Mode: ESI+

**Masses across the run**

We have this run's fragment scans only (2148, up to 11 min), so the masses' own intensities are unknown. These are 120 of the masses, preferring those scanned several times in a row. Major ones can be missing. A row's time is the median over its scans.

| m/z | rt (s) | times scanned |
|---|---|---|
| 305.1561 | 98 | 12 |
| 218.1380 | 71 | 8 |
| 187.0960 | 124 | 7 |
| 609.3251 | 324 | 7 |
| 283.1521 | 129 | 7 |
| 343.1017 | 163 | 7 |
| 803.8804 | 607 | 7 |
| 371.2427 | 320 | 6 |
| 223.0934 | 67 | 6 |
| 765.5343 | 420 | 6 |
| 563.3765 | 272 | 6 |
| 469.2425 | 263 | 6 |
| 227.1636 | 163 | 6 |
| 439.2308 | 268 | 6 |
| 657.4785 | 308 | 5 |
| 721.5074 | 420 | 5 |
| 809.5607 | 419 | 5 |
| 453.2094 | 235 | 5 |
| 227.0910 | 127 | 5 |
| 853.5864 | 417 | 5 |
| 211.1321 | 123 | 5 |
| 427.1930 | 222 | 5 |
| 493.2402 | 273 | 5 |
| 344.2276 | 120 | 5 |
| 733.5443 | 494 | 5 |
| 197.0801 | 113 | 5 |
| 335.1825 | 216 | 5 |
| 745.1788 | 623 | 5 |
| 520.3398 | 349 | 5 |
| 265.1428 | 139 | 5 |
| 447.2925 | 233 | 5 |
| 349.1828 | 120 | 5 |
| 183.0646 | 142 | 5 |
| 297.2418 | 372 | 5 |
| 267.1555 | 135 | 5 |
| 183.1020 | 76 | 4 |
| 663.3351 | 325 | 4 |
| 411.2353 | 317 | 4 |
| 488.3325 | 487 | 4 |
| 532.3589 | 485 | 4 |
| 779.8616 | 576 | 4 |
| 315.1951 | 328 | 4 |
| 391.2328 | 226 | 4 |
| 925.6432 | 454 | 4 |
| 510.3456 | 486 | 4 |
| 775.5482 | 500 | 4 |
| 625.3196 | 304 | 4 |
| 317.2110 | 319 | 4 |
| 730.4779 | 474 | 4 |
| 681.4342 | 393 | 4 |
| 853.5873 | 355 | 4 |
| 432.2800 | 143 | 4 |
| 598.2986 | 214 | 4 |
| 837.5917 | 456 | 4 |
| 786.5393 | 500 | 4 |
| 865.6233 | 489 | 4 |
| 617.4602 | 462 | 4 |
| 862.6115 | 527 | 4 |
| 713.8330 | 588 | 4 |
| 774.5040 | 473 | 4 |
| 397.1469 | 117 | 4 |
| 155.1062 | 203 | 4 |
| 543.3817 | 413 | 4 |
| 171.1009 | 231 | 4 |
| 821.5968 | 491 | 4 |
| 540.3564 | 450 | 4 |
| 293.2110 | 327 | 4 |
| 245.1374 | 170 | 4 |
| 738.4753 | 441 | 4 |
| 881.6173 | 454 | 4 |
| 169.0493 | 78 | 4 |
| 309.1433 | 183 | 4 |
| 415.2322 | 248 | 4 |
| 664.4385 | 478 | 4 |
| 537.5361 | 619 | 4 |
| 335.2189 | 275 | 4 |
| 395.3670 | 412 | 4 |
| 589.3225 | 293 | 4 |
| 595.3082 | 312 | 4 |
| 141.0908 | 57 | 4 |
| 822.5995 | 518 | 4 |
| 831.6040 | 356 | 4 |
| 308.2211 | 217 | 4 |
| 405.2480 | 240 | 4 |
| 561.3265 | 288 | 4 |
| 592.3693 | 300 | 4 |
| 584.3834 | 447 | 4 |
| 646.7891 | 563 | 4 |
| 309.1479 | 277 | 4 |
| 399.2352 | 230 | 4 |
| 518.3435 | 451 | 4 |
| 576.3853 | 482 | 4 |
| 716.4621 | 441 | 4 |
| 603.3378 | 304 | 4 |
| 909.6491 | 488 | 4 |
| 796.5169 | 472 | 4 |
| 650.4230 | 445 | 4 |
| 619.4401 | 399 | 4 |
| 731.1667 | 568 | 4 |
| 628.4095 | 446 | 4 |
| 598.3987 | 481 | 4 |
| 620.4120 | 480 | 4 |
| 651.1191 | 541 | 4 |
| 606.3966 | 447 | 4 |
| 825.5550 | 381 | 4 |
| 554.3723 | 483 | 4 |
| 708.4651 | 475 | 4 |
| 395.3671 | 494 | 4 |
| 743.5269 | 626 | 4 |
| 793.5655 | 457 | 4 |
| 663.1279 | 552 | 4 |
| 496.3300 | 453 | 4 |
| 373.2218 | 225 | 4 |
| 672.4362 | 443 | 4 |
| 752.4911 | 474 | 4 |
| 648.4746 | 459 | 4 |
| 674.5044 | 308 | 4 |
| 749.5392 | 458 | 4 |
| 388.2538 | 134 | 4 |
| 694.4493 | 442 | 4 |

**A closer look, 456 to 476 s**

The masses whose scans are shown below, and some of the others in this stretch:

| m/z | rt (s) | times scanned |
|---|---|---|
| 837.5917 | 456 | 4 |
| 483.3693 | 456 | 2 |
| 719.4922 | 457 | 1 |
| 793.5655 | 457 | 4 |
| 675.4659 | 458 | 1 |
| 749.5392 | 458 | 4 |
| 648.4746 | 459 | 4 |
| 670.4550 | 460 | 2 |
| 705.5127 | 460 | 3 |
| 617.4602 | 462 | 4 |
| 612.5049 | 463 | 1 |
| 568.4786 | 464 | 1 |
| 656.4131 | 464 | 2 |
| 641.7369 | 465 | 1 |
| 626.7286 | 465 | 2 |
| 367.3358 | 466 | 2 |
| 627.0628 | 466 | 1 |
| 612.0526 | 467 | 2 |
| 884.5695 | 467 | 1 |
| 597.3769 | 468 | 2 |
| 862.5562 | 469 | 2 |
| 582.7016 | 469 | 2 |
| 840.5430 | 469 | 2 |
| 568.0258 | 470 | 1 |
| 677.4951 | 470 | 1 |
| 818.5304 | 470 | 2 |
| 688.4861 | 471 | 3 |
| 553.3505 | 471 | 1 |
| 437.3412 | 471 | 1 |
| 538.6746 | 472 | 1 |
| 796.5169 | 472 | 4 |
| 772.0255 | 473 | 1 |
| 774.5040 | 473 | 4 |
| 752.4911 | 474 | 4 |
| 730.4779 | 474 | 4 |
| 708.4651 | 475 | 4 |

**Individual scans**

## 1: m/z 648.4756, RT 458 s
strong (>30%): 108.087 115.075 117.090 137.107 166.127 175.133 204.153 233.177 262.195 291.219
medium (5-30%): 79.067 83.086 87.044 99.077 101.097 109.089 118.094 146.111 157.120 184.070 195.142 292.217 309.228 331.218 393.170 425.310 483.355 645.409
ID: Small ions: 137.107 C8H13N2+, 115.075 C6H11O2+, 87.044 C4H7O2+, 83.086 C6H11+. Formula: undetermined. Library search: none.

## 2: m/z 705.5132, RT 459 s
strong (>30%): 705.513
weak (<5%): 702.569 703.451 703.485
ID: Best ion formula, uncertain: C36H74NaO11+. This ion alone may not settle the call.

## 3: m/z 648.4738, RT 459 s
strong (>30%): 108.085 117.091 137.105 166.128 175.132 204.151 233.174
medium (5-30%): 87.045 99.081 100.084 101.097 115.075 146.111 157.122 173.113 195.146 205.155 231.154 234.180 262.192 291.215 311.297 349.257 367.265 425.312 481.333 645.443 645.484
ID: Small ions: 157.122 C9H17O2+, 117.091 C6H13O2+, 115.075 C6H11O2+. Formula: undetermined. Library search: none.

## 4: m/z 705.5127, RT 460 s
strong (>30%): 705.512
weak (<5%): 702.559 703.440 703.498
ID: Best ion formula, uncertain: C36H74NaO11+. This ion alone may not settle the call.

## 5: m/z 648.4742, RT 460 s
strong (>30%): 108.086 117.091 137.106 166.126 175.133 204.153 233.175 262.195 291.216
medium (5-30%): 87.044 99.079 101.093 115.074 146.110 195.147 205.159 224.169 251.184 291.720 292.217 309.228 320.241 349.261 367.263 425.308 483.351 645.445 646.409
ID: Small ions: 117.091 C6H13O2+, 87.044 C4H7O2+. Formula: undetermined. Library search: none.

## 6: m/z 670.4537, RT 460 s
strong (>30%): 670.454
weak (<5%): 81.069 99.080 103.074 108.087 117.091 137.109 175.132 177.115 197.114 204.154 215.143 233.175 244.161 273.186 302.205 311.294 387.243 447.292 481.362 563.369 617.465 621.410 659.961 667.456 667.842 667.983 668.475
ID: Small ions: 99.080 C6H11O+. Formula: undetermined. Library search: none.

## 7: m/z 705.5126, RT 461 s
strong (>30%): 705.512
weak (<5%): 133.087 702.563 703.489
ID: Best ion formula, uncertain: C36H74NaO11+. This ion alone may not settle the call.

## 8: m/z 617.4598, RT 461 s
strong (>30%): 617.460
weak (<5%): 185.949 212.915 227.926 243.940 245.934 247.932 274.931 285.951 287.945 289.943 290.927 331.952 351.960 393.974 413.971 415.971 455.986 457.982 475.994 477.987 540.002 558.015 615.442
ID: Best ion formula, uncertain: C32H66NaO9+. This ion alone may not settle the call.

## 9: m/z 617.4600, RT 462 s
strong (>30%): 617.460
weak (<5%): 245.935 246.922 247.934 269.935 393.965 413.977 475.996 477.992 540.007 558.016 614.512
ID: Best ion formula, uncertain: C32H66NaO9+. This ion alone may not settle the call.

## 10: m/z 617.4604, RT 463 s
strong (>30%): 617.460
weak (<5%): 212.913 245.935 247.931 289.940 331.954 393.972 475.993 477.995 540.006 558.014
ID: Best ion formula, uncertain: C32H66NaO9+. This ion alone may not settle the call.

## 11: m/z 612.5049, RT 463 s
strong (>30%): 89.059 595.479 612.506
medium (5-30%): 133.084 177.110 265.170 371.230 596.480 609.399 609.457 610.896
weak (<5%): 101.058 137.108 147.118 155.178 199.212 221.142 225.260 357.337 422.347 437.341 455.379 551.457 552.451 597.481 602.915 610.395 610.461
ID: Best ion formula, uncertain: C32H70NO9+. A better scan would help confirm this.

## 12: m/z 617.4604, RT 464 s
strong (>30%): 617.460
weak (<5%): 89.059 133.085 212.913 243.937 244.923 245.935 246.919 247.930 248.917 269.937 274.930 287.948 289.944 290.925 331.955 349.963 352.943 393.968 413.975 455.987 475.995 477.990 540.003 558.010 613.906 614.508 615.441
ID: Best ion formula, uncertain: C32H66NaO9+. This ion alone may not settle the call.

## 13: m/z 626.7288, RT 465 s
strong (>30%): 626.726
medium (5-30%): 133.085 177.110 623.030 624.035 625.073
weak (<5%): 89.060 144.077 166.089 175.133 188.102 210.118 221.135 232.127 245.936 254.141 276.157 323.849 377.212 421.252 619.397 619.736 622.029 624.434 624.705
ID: Small ions: 133.085 C6H13O3+, 89.060 C4H9O2+. Formula: undetermined. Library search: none.

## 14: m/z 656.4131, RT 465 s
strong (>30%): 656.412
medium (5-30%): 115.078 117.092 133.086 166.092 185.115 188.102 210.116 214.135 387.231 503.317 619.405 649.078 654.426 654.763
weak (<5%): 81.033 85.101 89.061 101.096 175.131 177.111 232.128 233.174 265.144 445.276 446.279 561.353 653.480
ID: Small ions: 133.086 C6H13O3+, 101.096 C6H13O+, 85.101 C6H13+. Formula: undetermined. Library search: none.

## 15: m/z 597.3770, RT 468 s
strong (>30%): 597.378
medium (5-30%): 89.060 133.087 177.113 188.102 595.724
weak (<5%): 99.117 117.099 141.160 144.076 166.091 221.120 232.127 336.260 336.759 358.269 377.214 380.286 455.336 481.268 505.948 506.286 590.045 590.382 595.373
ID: Small ions: 144.076 C5H10N3O2+, 99.117 C7H15+, 89.060 C4H9O2+. Formula: undetermined. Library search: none.

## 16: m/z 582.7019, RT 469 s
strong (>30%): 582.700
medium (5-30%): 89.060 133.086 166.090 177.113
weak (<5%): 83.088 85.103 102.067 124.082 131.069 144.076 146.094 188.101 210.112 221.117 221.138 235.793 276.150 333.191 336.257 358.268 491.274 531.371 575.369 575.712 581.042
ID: Small ions: 144.076 C5H10N3O2+, 133.086 C6H13O3+, 89.060 C4H9O2+. Formula: undetermined. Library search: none.

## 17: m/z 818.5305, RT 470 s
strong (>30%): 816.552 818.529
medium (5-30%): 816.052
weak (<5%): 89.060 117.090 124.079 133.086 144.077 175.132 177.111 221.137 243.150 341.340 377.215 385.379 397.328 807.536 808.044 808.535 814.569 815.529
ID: Best ion formula, uncertain: C46H77NO9P+. A better scan would help confirm this.

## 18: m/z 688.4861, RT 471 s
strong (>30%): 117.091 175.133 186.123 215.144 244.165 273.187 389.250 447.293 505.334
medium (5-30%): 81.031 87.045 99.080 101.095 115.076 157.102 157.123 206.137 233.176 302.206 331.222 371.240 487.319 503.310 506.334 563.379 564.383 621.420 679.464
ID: Small ions: 117.091 C6H13O2+, 99.080 C6H11O+. Formula: undetermined. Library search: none.

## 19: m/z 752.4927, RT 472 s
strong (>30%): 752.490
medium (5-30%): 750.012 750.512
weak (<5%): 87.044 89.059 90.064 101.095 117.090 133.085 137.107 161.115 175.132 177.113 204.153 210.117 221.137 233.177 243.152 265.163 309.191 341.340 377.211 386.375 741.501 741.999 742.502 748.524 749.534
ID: Small ions: 89.059 C4H9O2+, 87.044 C4H7O2+. Formula: undetermined. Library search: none.

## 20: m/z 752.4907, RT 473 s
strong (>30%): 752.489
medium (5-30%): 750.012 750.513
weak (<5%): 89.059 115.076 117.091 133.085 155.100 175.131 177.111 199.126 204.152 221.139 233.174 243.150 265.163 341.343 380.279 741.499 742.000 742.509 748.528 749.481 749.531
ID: Small ions: 117.091 C6H13O2+, 89.059 C4H9O2+. Formula: undetermined. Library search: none.

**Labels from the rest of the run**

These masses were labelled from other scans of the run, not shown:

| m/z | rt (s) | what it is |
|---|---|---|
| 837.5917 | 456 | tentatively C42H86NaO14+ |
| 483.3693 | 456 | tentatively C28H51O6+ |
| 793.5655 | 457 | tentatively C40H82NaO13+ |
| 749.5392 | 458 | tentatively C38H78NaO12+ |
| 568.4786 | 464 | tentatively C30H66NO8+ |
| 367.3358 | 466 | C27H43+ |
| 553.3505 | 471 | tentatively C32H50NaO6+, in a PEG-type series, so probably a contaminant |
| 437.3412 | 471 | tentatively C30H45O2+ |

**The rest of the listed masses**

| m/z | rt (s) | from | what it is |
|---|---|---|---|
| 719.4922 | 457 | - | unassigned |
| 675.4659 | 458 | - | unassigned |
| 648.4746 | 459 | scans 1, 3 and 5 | unassigned |
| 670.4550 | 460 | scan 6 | unassigned |
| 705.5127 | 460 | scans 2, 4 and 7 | tentatively C36H74NaO11+ |
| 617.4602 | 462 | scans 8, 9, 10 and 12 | tentatively C32H66NaO9+ |
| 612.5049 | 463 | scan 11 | tentatively C32H70NO9+ |
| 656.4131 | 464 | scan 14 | unassigned |
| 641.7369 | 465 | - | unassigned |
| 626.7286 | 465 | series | likely an ethoxylated polymer, in a series 44.026 Da apart in neutral mass |
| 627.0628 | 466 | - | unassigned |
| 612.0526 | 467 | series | likely an ethoxylated polymer, in a series 44.026 Da apart in neutral mass |
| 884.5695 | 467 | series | likely an ethoxylated polymer, in a series 44.026 Da apart in neutral mass |
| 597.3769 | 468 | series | likely an ethoxylated polymer, in a series 44.026 Da apart in neutral mass |
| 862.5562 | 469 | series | likely an ethoxylated polymer, in a series 44.026 Da apart in neutral mass |
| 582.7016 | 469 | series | likely an ethoxylated polymer, in a series 44.026 Da apart in neutral mass |
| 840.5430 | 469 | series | likely an ethoxylated polymer, in a series 44.026 Da apart in neutral mass |
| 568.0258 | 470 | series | likely an ethoxylated polymer, in a series 44.026 Da apart in neutral mass |
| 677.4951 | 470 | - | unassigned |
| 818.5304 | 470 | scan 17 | tentatively C46H77NO9P+, in a PEG-type series, so probably a contaminant |
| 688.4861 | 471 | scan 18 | unassigned |
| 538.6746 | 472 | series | likely an ethoxylated polymer, in a series 44.026 Da apart in neutral mass |
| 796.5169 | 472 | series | likely an ethoxylated polymer, in a series 44.026 Da apart in neutral mass |
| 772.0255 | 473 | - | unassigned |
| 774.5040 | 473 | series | likely an ethoxylated polymer, in a series 44.026 Da apart in neutral mass |
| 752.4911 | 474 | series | likely an ethoxylated polymer, in a series 44.026 Da apart in neutral mass |
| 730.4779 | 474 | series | likely an ethoxylated polymer, in a series 44.026 Da apart in neutral mass |
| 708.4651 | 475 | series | likely an ethoxylated polymer, in a series 44.026 Da apart in neutral mass |